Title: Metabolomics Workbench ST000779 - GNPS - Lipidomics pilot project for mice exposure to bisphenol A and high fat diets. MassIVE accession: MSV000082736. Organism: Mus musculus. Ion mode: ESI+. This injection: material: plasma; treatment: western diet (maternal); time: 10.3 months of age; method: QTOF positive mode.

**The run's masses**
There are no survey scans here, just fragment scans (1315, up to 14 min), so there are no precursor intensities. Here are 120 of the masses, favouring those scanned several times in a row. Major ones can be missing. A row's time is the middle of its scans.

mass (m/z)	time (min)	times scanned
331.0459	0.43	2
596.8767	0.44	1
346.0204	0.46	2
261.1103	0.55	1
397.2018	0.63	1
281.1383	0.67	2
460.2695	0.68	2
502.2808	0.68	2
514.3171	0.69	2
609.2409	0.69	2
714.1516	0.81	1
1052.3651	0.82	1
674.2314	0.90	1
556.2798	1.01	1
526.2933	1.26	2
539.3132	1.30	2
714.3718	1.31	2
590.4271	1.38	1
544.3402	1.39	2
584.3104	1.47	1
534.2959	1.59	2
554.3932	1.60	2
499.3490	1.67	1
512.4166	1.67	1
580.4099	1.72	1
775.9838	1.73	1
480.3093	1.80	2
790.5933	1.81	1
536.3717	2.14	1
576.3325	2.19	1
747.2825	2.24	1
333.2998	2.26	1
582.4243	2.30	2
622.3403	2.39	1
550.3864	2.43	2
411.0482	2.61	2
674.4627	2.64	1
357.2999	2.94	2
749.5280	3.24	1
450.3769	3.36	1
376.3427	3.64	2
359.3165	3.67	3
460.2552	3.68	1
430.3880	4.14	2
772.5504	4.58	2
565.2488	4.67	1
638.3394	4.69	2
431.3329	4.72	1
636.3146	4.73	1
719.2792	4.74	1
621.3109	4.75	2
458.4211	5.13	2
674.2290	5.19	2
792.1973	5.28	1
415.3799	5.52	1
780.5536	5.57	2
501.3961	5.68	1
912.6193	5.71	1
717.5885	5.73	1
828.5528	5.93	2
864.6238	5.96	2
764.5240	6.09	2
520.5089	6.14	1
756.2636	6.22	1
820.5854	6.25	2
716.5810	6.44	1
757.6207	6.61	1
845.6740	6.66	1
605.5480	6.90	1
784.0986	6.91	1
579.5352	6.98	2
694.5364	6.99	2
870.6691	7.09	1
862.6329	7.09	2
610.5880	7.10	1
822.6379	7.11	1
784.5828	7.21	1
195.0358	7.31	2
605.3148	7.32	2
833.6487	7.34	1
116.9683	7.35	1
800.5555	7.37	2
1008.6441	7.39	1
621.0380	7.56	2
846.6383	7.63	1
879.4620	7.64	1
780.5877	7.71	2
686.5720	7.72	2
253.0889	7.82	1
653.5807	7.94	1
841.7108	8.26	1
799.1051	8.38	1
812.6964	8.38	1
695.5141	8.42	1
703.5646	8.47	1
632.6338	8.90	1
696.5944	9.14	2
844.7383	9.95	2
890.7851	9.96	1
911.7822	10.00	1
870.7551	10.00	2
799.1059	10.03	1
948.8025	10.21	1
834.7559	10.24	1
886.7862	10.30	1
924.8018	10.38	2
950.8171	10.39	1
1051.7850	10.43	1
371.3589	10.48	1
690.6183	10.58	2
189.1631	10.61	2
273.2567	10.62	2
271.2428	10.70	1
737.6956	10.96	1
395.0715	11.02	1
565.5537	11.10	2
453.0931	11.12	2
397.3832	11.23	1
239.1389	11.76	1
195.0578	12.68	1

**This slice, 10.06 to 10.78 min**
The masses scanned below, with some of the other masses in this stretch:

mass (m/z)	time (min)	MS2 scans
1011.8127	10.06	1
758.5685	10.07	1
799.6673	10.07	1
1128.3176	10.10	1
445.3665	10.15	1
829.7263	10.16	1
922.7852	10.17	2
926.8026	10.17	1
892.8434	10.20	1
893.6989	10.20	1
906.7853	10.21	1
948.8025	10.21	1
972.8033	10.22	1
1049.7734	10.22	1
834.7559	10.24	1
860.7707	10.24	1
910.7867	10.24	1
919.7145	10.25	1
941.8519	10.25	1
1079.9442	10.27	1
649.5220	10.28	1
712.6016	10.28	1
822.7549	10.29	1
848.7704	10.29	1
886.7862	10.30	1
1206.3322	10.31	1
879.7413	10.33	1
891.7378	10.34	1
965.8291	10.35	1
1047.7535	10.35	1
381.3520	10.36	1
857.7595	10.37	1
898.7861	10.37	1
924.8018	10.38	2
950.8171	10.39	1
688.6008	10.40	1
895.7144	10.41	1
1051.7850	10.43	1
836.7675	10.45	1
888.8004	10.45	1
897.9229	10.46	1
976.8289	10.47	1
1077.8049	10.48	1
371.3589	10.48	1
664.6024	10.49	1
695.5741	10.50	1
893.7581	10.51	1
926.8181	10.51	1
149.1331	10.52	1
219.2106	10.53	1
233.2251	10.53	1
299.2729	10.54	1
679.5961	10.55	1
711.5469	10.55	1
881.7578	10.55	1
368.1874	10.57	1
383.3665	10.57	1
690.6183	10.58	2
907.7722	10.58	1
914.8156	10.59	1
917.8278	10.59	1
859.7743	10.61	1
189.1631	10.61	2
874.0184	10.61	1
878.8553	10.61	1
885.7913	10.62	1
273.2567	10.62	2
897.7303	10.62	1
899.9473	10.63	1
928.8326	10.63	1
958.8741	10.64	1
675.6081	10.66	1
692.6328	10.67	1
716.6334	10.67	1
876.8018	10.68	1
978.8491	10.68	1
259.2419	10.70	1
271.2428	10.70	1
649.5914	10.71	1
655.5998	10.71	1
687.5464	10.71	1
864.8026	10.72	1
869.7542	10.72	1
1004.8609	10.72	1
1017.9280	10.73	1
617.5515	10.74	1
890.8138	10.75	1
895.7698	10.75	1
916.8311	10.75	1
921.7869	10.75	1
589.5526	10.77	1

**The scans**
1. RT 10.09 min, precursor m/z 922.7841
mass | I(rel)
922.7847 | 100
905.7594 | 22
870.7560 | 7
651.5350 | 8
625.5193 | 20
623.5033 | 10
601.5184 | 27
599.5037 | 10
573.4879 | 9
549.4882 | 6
Ion formula C59H104NO6+; adduct and structure open. (p = 1.00). Likely class: Glycerolipids.
Annotated peaks:
- 922.7847: C59H104NO6+ precursor
- 905.7594: C59H101O6+ (NH3 lost)
- 870.7560: C55H100NO6+ (C4H4 lost)
- 651.5350: C43H71O4+
- 625.5193: C41H69O4+
- 623.5033: C41H67O4+
- 601.5184: C39H69O4+
- 599.5037: C39H67O4+
- 573.4879: C37H65O4+
- 549.4882: C35H65O4+

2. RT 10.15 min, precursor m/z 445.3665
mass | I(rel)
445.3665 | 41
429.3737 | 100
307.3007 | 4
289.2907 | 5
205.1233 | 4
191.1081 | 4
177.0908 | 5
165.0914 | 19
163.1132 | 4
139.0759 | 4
The ion is best explained as C29H49O3+.
Annotated peaks:
- 445.3665: C29H49O3+ precursor
- 307.3007: C21H39O+
- 289.2907: C21H37+
- 205.1233: C13H17O2+
- 177.0908: C11H13O2+
- 165.0914: C10H13O2+
- 139.0759: C8H11O2+

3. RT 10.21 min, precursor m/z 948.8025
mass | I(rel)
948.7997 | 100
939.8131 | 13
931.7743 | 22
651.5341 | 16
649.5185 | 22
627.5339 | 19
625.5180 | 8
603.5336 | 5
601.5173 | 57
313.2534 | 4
triacylglycerol; TG 58:8; C61H102O6; [M+NH4]+.
Annotated peaks:
- 948.7997: C61H106NO6+ precursor
- 931.7743: C61H103O6+ (NH3 lost)
- 651.5341: C43H71O4+
- 649.5185: C43H69O4+
- 627.5339: C41H71O4+
- 625.5180: C41H69O4+
- 603.5336: C39H71O4+
- 601.5173: C39H69O4+
- 313.2534: C22H33O+

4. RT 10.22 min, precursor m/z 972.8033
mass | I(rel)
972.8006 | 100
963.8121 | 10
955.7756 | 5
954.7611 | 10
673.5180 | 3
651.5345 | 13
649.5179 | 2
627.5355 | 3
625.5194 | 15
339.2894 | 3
[M+NH4]+ of TG 60:10, C63H102O6 (rule-based lipid annotation).
Annotated peaks:
- 972.8006: C63H106NO6+ precursor
- 955.7756: C63H103O6+ (NH3 lost)
- 673.5180: C45H69O4+
- 651.5345: C43H71O4+
- 649.5179: C43H69O4+
- 627.5355: C41H71O4+
- 625.5194: C41H69O4+
- 339.2894: C21H39O3+

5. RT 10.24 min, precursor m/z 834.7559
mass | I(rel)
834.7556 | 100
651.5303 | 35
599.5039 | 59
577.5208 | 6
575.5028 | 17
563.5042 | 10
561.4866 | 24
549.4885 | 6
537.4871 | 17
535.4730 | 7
Lipid: TG 49:2 (C52H96O6, [M+NH4]+).
Annotated peaks:
- 834.7556: C52H100NO6+ precursor
- 577.5208: C37H69O4+
- 575.5028: C37H67O4+
- 563.5042: C36H67O4+
- 561.4866: C36H65O4+
- 549.4885: C35H65O4+
- 537.4871: C34H65O4+
- 535.4730: C34H63O4+

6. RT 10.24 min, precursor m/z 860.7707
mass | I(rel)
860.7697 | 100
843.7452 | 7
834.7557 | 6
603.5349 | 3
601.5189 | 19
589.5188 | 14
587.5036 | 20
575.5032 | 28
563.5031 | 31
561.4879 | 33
Lipid: TG 51:3 (C54H98O6, [M+NH4]+).
Annotated peaks:
- 860.7697: C54H102NO6+ precursor
- 843.7452: C54H99O6+ (NH3 lost)
- 834.7557: C52H100NO6+ (C2H2 lost)
- 603.5349: C39H71O4+
- 601.5189: C39H69O4+
- 589.5188: C38H69O4+
- 587.5036: C38H67O4+
- 575.5032: C37H67O4+
- 563.5031: C36H67O4+
- 561.4879: C36H65O4+

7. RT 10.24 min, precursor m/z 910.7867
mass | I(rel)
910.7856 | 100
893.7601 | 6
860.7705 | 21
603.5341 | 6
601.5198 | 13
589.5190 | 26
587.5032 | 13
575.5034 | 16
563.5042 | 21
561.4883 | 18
Ion formula C58H104NO6+; adduct and structure open. (p = 0.97). Likely class: Glycerolipids.
Annotated peaks:
- 910.7856: C58H104NO6+ precursor
- 893.7601: C58H101O6+ (NH3 lost)
- 860.7705: C54H102NO6+ (C4H2 lost)
- 603.5341: C39H71O4+
- 601.5198: C39H69O4+
- 589.5190: C38H69O4+
- 587.5032: C38H67O4+
- 575.5034: C37H67O4+
- 563.5042: C36H67O4+
- 561.4883: C36H65O4+

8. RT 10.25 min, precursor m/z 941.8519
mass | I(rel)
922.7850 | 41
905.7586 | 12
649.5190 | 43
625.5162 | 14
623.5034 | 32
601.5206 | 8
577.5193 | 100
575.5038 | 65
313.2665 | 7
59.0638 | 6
Ion C61H113O6+, likely [M+H]+ of C61H112O6; structure open. (p = 1.00). Likely class: Glycerolipids.
Annotated peaks:
- 601.5206: C39H69O4+
- 577.5193: C37H69O4+
- 575.5038: C37H67O4+

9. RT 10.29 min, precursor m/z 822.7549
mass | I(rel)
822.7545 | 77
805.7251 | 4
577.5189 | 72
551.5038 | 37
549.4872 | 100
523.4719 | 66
Lipid: TG 48:1 (C51H96O6, [M+NH4]+). Only the total of carbons and double bonds is known.
Annotated peaks:
- 822.7545: C51H100NO6+ precursor
- 577.5189: C37H69O4+
- 551.5038: C35H67O4+
- 549.4872: C35H65O4+
- 523.4719: C33H63O4+

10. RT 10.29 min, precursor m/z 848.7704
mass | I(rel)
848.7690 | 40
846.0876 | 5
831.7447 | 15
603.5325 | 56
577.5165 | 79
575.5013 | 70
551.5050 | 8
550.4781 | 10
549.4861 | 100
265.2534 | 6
Lipid: TG 50:2 (C53H98O6, [M+NH4]+).
Annotated peaks:
- 848.7690: C53H102NO6+ precursor
- 831.7447: C53H99O6+ (NH3 lost)
- 603.5325: C39H71O4+
- 575.5013: C37H67O4+
- 551.5050: C35H67O4+
- 549.4861: C35H65O4+
- 265.2534: C18H33O+

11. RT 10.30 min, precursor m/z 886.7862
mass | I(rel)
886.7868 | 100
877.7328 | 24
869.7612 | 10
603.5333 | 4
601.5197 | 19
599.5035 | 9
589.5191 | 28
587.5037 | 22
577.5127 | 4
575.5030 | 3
Level 3: TG 53:4 | C56H100O6 | [M+NH4]+. Sum composition; the individual chains are not resolved.
Annotated peaks:
- 886.7868: C56H104NO6+ precursor
- 869.7612: C56H101O6+ (NH3 lost)
- 603.5333: C39H71O4+
- 601.5197: C39H69O4+
- 599.5035: C39H67O4+
- 589.5191: C38H69O4+
- 587.5037: C38H67O4+
- 575.5030: C37H67O4+

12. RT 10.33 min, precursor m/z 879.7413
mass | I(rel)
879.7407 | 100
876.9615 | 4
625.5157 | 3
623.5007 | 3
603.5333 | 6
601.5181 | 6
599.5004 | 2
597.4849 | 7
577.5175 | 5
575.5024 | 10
Ion C55H100NaO6+, likely [M+Na]+ of C55H100O6; structure open. (p = 0.96). Likely class: Glycerolipids.
Annotated peaks:
- 879.7407: C55H100NaO6+ precursor
- 625.5157: C39H70NaO4+
- 623.5007: C39H68NaO4+
- 599.5004: C37H68NaO4+
- 597.4849: C37H66NaO4+

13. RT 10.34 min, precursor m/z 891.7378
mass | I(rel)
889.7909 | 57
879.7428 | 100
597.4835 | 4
Tentative composition C56H100NaO6+.

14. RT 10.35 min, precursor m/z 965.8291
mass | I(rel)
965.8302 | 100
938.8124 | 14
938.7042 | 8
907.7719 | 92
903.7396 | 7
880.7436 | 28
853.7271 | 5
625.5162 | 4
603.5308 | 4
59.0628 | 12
Ion formula C61H109N2O6+; adduct and structure open. This ion alone may not settle the call. (p = 0.96).
Annotated peaks:
- 965.8302: C61H109N2O6+ precursor
- 907.7719: C59H103O6+ (C2H6N2 lost)
- 853.7271: C55H97O6+
- 625.5162: C36H69N2O6+
- 603.5308: C34H71N2O6+

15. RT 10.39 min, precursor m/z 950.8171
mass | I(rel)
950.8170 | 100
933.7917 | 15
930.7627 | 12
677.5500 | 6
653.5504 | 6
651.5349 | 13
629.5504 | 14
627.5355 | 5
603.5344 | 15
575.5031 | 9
Lipid: TG 58:7 (C61H104O6, [M+NH4]+).
Annotated peaks:
- 950.8170: C61H108NO6+ precursor
- 933.7917: C61H105O6+ (NH3 lost)
- 677.5500: C45H73O4+
- 653.5504: C43H73O4+
- 651.5349: C43H71O4+
- 629.5504: C41H73O4+
- 627.5355: C41H71O4+
- 603.5344: C39H71O4+
- 575.5031: C37H67O4+

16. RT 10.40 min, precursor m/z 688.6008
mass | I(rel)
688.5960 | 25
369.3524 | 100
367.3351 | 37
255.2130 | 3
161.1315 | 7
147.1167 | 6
CE 20:5, C47H74O2, [M+NH4]+; cholesteryl ester by its class-specific fragments. Double-bond position and branching are not determined.
Annotated peaks:
- 688.5960: C47H78NO2+ precursor
- 369.3524: C27H45+
- 367.3351: C27H43+
- 147.1167: C11H15+

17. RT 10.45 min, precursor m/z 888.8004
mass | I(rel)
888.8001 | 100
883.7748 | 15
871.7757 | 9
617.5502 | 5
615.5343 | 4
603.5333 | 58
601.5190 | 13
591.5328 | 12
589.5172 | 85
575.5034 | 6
triacylglycerol; TG 53:3; C56H102O6; [M+NH4]+.
Annotated peaks:
- 888.8001: C56H106NO6+ precursor
- 871.7757: C56H103O6+ (NH3 lost)
- 617.5502: C40H73O4+
- 615.5343: C40H71O4+
- 603.5333: C39H71O4+
- 601.5190: C39H69O4+
- 591.5328: C38H71O4+
- 589.5172: C38H69O4+
- 575.5034: C37H67O4+

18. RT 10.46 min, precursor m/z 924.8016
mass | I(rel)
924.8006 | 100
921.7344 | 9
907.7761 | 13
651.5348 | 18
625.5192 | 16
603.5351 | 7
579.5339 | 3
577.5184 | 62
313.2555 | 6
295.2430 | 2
triacylglycerol; TG 56:6; C59H102O6; [M+NH4]+.
Annotated peaks:
- 924.8006: C59H106NO6+ precursor
- 907.7761: C59H103O6+ (NH3 lost)
- 651.5348: C43H71O4+
- 625.5192: C41H69O4+
- 603.5351: C39H71O4+
- 579.5339: C37H71O4+
- 577.5184: C37H69O4+

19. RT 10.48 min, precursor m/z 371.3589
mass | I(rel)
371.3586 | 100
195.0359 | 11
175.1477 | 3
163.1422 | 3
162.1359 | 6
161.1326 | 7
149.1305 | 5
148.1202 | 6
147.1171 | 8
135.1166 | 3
By mass alone: 161.1326 C12H17+, 147.1171 C11H15+, 135.1166 C10H15+.

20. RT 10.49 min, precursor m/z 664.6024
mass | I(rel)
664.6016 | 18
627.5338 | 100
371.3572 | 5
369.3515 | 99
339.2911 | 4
CE 18:3, C45H74O2, [M+NH4]+; cholesteryl ester by its class-specific fragments.
Annotated peaks:
- 664.6016: C45H78NO2+ precursor
- 369.3515: C27H45+

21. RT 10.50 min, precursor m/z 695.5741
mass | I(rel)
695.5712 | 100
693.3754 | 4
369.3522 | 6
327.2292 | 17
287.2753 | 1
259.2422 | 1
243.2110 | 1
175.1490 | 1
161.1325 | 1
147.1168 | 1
Probably CE 20:4, C47H76O2, as [M+Na]+. (p = 0.78).
Annotated peaks:
- 695.5712: C47H76NaO2+ precursor
- 369.3522: C27H45+
- 327.2292: C20H32NaO2+
- 243.2110: C18H27+
- 161.1325: C12H17+
- 147.1168: C11H15+

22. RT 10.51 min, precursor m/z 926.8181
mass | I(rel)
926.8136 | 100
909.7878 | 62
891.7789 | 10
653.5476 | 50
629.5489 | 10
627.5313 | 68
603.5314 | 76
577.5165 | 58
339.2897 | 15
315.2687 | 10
[M+NH4]+ of TG 56:5, C59H104O6 (rule-based lipid annotation).
Annotated peaks:
- 926.8136: C59H108NO6+ precursor
- 909.7878: C59H105O6+ (NH3 lost)
- 891.7789: C59H103O5+ (H2O + NH3 lost)
- 629.5489: C41H73O4+
- 339.2897: C21H39O3+
- 315.2687: C22H35O+

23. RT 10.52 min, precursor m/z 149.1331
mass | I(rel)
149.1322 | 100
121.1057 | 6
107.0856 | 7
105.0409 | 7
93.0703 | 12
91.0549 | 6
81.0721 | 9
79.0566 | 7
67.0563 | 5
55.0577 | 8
Tentative composition C11H17+. This spectrum alone may not be enough to confirm it.

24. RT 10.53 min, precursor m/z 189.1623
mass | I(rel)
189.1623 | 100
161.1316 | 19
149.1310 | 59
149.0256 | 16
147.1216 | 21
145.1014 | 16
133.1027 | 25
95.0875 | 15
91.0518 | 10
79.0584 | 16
Losses from the precursor: C2H4 to 161.1316. By mass alone: 145.1014 C11H13+.

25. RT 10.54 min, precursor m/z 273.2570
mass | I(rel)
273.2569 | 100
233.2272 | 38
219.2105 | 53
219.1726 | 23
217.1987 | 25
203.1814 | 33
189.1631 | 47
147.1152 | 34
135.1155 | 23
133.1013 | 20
Tentative composition C20H33+.

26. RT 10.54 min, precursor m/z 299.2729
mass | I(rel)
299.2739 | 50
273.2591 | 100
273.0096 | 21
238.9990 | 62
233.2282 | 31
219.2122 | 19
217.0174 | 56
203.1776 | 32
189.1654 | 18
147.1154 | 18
Not annotated.

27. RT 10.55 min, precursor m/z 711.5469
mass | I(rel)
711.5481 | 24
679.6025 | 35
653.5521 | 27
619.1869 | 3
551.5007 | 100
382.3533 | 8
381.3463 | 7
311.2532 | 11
Elutes with scan 21, and the two masses fit one molecule, C47H76O2, as [M+Na]+ there and [M+K]+ here. That would make the ion C47H76KO2+.

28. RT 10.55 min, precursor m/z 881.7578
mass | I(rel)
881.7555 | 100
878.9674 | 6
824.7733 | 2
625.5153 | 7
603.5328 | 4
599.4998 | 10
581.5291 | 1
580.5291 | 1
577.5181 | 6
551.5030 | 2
Ion C55H102NaO6+, likely [M+Na]+ of C55H102O6; structure open. (p = 0.93). Likely class: Glycerolipids.
Annotated peaks:
- 881.7555: C55H102NaO6+ precursor
- 625.5153: C39H70NaO4+
- 599.4998: C37H68NaO4+

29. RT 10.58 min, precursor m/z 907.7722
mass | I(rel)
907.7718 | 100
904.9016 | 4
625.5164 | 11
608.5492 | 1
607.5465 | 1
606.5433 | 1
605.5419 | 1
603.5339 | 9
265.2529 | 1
Ion C57H104NaO6+, likely [M+Na]+ of C57H104O6; structure open. (p = 0.95). Likely class: Glycerolipids.
Annotated peaks:
- 907.7718: C57H104NaO6+ precursor
- 625.5164: C39H70NaO4+
- 265.2529: C18H33O+

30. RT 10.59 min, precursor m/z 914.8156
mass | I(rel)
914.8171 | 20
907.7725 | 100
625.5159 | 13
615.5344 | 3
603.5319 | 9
Ion formula C58H108NO6+; adduct and structure open. Much of the strong signal is not assigned to this ion.

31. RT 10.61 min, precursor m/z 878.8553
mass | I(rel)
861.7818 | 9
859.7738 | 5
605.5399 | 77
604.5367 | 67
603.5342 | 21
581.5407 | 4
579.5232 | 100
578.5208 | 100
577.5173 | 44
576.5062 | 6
Tentative composition C56H112NO5+. Much of the strong signal is not assigned to this ion.

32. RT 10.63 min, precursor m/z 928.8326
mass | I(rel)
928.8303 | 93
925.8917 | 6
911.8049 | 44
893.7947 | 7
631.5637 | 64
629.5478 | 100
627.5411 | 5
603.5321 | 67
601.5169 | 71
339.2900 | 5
triacylglycerol; TG 56:4; C59H106O6; [M+NH4]+.
Annotated peaks:
- 928.8303: C59H110NO6+ precursor
- 911.8049: C59H107O6+ (NH3 lost)
- 893.7947: C59H105O5+ (H2O + NH3 lost)
- 631.5637: C41H75O4+
- 601.5169: C39H69O4+
- 339.2900: C21H39O3+

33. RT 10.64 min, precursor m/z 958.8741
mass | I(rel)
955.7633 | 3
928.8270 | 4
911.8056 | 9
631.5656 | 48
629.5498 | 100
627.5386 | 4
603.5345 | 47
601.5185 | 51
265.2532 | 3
Tentative composition C61H116NO6+.
Annotated peaks:
- 631.5656: C41H75O4+
- 629.5498: C41H73O4+
- 603.5345: C39H71O4+
- 601.5185: C39H69O4+

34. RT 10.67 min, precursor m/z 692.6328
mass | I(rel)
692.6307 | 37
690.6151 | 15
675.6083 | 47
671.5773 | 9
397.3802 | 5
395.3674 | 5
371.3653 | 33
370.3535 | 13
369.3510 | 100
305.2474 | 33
cholesteryl ester; CE 20:3; C47H78O2; [M+NH4]+. Double-bond position and branching are not determined.
Annotated peaks:
- 692.6307: C47H82NO2+ precursor
- 675.6083: C47H79O2+ (NH3 lost)
- 395.3674: C29H47+
- 369.3510: C27H45+
- 305.2474: C20H33O2+

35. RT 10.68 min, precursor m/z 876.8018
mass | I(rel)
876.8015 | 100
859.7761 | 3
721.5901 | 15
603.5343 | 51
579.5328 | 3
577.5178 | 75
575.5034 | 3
triacylglycerol; TG 52:2; C55H102O6; [M+NH4]+.
Annotated peaks:
- 876.8015: C55H106NO6+ precursor
- 603.5343: C39H71O4+
- 577.5178: C37H69O4+
- 575.5034: C37H67O4+

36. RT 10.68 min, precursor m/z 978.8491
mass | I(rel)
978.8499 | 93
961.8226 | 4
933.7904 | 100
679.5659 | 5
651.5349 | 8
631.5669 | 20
Tentative composition C63H112NO6+.
Annotated peaks:
- 978.8499: C63H112NO6+ precursor
- 961.8226: C63H109O6+ (NH3 lost)
- 933.7904: C61H105O6+ (C2H7N lost)
- 679.5659: C45H75O4+
- 651.5349: C43H71O4+
- 631.5669: C41H75O4+

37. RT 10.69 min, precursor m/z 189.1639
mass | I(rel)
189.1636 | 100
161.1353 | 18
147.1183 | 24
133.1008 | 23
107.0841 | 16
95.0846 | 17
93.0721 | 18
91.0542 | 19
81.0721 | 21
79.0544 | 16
Tentative composition C14H21+. This spectrum alone may not be enough to confirm it.

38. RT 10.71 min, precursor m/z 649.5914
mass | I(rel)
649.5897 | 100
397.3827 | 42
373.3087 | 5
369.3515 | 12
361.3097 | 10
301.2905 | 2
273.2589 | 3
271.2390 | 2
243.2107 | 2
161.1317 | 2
Tentatively CCCCCC=CCC=CCCCCCC(=O)OC1CCC2(C)C(=CCC3C2CCC2(C)C(C(C)CCC(CC)C(C)C)CCC32)C1 or a related isomer (C45H76O2, [M+H]+). (p = 0.52). Likely class: Steroids and steroid derivatives.
Annotated peaks:
- 649.5897: C45H77O2+ precursor
- 397.3827: C29H49+
- 369.3515: C27H45+
- 361.3097: C24H41O2+
- 301.2905: C22H37+
- 273.2589: C20H33+
- 243.2107: C18H27+
- 161.1317: C12H17+
Possible structures for C45H76O2 [M+H]+ (probability):
- CCCCCC=CCC=CCCCCCC(=O)OC1CCC2(C)C(=CCC3C2CCC2(C)C(C(C)CCC(CC)C(C)C)CCC32)C1, p=0.29
- CCC=CCC=CCC=CCCCCCCCC(=O)OC1CCC2(C)C(CCC3C2CCC2(C)C(C(C)CCCC(C)C)CCC32)C1, p=0.13
- none of these, p=0.58

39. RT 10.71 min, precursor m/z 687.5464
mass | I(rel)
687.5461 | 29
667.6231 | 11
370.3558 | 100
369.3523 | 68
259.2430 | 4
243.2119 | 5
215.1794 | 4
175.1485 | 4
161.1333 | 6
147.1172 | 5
Comes out with scan 38, and the two masses fit one molecule, C45H76O2, as [M+H]+ there and [M+K]+ here. That would make the ion C45H76KO2+.

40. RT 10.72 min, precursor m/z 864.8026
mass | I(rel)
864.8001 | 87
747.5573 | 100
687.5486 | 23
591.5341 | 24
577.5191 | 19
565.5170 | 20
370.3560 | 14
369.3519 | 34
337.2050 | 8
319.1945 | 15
[M+NH4]+ of TG 51:1, C54H102O6 (rule-based lipid annotation).
Annotated peaks:
- 864.8001: C54H106NO6+ precursor
- 591.5341: C38H71O4+
- 577.5191: C37H69O4+
- 565.5170: C36H69O4+
- 369.3519: C27H45+

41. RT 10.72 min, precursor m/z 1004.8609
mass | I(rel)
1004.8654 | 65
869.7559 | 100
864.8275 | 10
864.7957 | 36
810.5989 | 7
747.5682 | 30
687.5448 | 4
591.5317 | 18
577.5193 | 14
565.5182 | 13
Tentative composition C65H114NO6+. (p = 0.59).
Annotated peaks:
- 1004.8654: C65H114NO6+ precursor
- 869.7559: C56H101O6+
- 864.7957: C58H104O4+•
- 577.5193: C37H69O4+
- 565.5182: C36H69O4+

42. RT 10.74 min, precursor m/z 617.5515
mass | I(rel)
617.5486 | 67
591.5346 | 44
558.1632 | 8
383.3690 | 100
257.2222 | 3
Ranked ion formulas (unconfirmed): C40H73O4+, score 0.63. The first would be C40H72O4 as [M+H]+. Assuming C40H73O4+: fragment formulas: 591.5346 C38H71O4+, 383.3690 C28H47+.

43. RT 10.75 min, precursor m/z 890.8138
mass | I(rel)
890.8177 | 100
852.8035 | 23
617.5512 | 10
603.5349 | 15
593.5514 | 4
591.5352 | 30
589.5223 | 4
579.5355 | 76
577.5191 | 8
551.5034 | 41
Ion formula C56H108NO6+; adduct and structure open. (p = 0.92). Likely class: Glycerolipids.
Annotated peaks:
- 890.8177: C56H108NO6+ precursor
- 852.8035: C53H106NO6+ (C3H2 lost)
- 617.5512: C40H73O4+
- 603.5349: C39H71O4+
- 593.5514: C38H73O4+
- 591.5352: C38H71O4+
- 589.5223: C38H69O4+
- 579.5355: C37H71O4+
- 577.5191: C37H69O4+
- 551.5034: C35H67O4+

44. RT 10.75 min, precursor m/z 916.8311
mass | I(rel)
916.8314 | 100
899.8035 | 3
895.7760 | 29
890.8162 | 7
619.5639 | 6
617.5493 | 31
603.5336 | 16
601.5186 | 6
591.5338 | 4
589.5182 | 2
Ion formula C58H110NO6+; adduct and structure open. (p = 1.00).
Annotated peaks:
- 916.8314: C58H110NO6+ precursor
- 899.8035: C58H107O6+ (NH3 lost)
- 890.8162: C56H108NO6+ (C2H2 lost)
- 619.5639: C40H75O4+
- 617.5493: C40H73O4+
- 603.5336: C39H71O4+
- 601.5186: C39H69O4+
- 591.5338: C38H71O4+
- 589.5182: C38H69O4+

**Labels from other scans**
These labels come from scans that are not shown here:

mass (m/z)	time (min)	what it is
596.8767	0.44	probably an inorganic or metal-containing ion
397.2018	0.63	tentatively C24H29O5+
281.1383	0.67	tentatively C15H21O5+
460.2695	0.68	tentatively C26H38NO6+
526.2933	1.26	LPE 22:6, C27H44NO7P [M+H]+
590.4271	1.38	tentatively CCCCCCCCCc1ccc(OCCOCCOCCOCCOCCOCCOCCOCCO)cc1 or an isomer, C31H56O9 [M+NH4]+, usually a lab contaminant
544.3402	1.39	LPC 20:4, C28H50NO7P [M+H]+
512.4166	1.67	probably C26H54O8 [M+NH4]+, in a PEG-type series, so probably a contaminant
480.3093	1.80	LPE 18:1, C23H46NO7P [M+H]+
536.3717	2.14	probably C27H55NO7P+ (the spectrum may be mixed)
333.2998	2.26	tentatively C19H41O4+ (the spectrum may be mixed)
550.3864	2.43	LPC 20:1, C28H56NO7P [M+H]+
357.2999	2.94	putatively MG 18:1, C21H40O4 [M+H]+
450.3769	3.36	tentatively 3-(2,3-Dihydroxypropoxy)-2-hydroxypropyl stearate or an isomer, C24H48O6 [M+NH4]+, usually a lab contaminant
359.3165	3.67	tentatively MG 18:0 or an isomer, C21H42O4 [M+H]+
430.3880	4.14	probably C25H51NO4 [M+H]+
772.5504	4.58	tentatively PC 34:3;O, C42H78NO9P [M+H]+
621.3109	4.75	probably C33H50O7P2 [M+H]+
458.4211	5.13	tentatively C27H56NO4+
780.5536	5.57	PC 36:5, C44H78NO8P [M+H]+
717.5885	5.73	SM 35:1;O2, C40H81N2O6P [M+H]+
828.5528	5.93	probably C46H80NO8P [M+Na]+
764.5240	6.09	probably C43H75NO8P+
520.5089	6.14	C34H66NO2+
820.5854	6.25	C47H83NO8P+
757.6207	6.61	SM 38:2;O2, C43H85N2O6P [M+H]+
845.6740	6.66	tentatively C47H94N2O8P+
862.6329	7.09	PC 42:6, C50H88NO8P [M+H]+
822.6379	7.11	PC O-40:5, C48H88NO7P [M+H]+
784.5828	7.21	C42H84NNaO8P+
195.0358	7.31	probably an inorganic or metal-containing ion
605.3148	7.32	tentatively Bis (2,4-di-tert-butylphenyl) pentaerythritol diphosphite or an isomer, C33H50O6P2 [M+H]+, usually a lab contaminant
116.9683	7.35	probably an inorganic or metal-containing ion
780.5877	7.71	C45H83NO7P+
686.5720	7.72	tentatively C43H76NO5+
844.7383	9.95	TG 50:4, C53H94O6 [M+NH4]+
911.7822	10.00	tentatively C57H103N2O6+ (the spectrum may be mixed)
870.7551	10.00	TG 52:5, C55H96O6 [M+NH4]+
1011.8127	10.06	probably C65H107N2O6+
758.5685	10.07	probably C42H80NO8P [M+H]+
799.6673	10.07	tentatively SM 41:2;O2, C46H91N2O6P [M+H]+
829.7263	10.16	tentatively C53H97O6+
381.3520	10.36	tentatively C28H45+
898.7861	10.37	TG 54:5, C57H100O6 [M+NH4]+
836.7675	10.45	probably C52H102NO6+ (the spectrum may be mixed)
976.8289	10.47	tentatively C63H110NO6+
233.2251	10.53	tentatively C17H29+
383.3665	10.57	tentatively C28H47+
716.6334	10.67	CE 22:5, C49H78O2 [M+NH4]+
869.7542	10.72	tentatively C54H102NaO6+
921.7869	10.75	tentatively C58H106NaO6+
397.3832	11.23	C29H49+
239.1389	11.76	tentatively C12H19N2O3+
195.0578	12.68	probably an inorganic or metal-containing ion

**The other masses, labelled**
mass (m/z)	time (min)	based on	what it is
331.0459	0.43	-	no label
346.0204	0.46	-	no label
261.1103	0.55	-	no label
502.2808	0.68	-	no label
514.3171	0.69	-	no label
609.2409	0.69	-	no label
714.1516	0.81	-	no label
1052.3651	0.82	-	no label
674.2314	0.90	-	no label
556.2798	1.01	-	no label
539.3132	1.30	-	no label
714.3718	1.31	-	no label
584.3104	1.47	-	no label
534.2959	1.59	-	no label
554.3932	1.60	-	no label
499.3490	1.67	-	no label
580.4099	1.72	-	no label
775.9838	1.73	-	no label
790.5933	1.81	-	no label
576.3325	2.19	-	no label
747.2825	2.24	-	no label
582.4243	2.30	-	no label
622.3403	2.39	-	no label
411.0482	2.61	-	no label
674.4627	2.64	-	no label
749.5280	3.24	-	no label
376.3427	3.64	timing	probably [M+NH4]+ of the molecule that gives 359.3165 (tentatively MG 18:0 or an isomer)
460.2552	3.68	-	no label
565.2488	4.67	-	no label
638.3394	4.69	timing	probably [M+NH4]+ of the molecule that gives 621.3109 (C33H50O7P2)
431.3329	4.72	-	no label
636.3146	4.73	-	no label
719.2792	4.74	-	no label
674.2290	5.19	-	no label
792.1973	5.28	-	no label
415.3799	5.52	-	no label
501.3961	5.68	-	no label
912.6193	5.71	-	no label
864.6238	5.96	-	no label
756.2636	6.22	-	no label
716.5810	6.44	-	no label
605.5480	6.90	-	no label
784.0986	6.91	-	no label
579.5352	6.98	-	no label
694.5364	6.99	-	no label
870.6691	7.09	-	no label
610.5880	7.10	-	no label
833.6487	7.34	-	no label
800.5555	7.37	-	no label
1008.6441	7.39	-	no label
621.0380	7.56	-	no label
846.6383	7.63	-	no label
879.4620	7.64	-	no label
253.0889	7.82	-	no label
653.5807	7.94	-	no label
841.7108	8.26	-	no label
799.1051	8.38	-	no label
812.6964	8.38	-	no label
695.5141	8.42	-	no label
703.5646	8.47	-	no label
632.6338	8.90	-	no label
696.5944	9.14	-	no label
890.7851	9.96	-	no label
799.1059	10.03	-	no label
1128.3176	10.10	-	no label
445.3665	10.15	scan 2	C29H49O3+
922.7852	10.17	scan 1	C59H104NO6+
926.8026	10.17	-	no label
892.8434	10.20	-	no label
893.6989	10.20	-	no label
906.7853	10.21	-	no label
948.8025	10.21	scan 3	TG 58:8, C61H102O6 [M+NH4]+
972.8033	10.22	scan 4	TG 60:10, C63H102O6 [M+NH4]+
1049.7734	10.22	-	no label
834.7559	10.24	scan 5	TG 49:2, C52H96O6 [M+NH4]+
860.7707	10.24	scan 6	TG 51:3, C54H98O6 [M+NH4]+
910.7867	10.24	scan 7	C58H104NO6+
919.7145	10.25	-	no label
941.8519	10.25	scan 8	probably C61H112O6 [M+H]+
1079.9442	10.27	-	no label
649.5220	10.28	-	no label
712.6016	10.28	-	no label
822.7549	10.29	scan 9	TG 48:1, C51H96O6 [M+NH4]+
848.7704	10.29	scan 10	TG 50:2, C53H98O6 [M+NH4]+
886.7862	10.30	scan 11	TG 53:4, C56H100O6 [M+NH4]+
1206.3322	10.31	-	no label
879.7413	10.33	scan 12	probably C55H100O6 [M+Na]+
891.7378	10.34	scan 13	tentatively C56H100NaO6+
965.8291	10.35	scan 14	probably C61H109N2O6+
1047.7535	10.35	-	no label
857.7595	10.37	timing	probably [M+H]+ of the molecule that gives 879.7413 (C55H100O6)
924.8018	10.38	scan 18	TG 56:6, C59H102O6 [M+NH4]+
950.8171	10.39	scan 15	TG 58:7, C61H104O6 [M+NH4]+
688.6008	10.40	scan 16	CE 20:5, C47H74O2 [M+NH4]+
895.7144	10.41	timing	probably [M+K]+ of the molecule that gives 879.7413 (C55H100O6)
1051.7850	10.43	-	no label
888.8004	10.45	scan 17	TG 53:3, C56H102O6 [M+NH4]+
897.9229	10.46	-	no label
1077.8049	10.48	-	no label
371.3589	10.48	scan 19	no label
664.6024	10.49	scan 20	CE 18:3, C45H74O2 [M+NH4]+
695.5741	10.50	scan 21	likely CE 20:4, C47H76O2 [M+Na]+
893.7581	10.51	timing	probably [M+Na]+ of the molecule that gives 888.8004 (TG 53:3)
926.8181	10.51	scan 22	TG 56:5, C59H104O6 [M+NH4]+
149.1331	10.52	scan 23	tentatively C11H17+
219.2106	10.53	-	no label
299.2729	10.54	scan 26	no label
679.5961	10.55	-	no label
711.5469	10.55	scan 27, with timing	probably [M+K]+ of the molecule that gives 695.5741 (likely CE 20:4)
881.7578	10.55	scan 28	probably C55H102O6 [M+Na]+
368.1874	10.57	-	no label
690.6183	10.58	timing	probably [M+NH4]+ of the molecule that gives 695.5741 (likely CE 20:4)
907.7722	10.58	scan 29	probably C57H104O6 [M+Na]+
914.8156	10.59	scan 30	probably C58H108NO6+ (the spectrum may be mixed)
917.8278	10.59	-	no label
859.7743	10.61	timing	probably [M+H]+ of the molecule that gives 876.8018 (TG 52:2)
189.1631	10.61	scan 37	tentatively C14H21+
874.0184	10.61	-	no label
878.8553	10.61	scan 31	tentatively C56H112NO5+ (the spectrum may be mixed)
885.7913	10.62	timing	probably [M+H]+ of the molecule that gives 907.7722 (C57H104O6)
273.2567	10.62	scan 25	tentatively C20H33+
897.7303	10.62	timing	probably [M+K]+ of the molecule that gives 876.8018 (TG 52:2)
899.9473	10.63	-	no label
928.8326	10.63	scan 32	TG 56:4, C59H106O6 [M+NH4]+
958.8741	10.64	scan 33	tentatively C61H116NO6+
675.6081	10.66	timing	probably [M+H]+ of the molecule that gives 692.6328 (CE 20:3)
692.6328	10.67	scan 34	CE 20:3, C47H78O2 [M+NH4]+
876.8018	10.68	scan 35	TG 52:2, C55H102O6 [M+NH4]+
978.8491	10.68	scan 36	tentatively C63H112NO6+
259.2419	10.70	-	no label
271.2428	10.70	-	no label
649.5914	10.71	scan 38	tentatively CCCCCC=CCC=CCCCCCC(=O)OC1CCC2(C)C(=CCC3C2CCC2(C)C(C(C)CCC(CC)C(C)C)CCC32)C1 or an isomer, C45H76O2 [M+H]+
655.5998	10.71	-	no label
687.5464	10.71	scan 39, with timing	probably [M+K]+ of the molecule that gives 649.5914 (C45H76O2)
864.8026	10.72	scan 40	TG 51:1, C54H102O6 [M+NH4]+
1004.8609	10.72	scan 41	tentatively C65H114NO6+
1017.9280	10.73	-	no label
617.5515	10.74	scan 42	no label
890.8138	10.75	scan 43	C56H108NO6+
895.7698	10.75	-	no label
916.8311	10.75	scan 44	C58H110NO6+
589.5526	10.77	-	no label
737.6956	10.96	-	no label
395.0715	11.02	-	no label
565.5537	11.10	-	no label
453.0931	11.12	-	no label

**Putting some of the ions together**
- At 3.67 min, 2 masses probably come from one molecule, tentatively MG 18:0 or an isomer (C21H42O4): 359.3165 [M+H]+ and 376.3427 [M+NH4]+.
- At 4.75 min, 2 masses probably come from one molecule, C33H50O7P2: 621.3109 [M+H]+ and 638.3394 [M+NH4]+.
- At 10.33 min, 3 masses probably come from one molecule, C55H100O6: 879.7413 [M+Na]+, 857.7595 [M+H]+ and 895.7144 [M+K]+.
- At 10.45 min, 2 masses probably come from one molecule, TG 53:3 (C56H102O6): 888.8004 [M+NH4]+ and 893.7581 [M+Na]+.
- At 10.50 min, 3 masses probably come from one molecule, likely CE 20:4 (C47H76O2): 695.5741 [M+Na]+, 690.6183 [M+NH4]+ and 711.5469 [M+K]+.
- At 10.58 min, 2 masses probably come from one molecule, C57H104O6: 907.7722 [M+Na]+ and 885.7913 [M+H]+.
- At 10.67 min, 2 masses probably come from one molecule, CE 20:3 (C47H78O2): 692.6328 [M+NH4]+ and 675.6081 [M+H]+.
- At 10.68 min, 3 masses probably come from one molecule, TG 52:2 (C55H102O6): 876.8018 [M+NH4]+, 859.7743 [M+H]+ and 897.7303 [M+K]+.
- At 10.71 min, 2 masses probably come from one molecule, tentatively CCCCCC=CCC=CCCCCCC(=O)OC1CCC2(C)C(=CCC3C2CCC2(C)C(C(C)CCC(CC)C(C)C)CCC32)C1 or an isomer (C45H76O2): 649.5914 [M+H]+ and 687.5464 [M+K]+.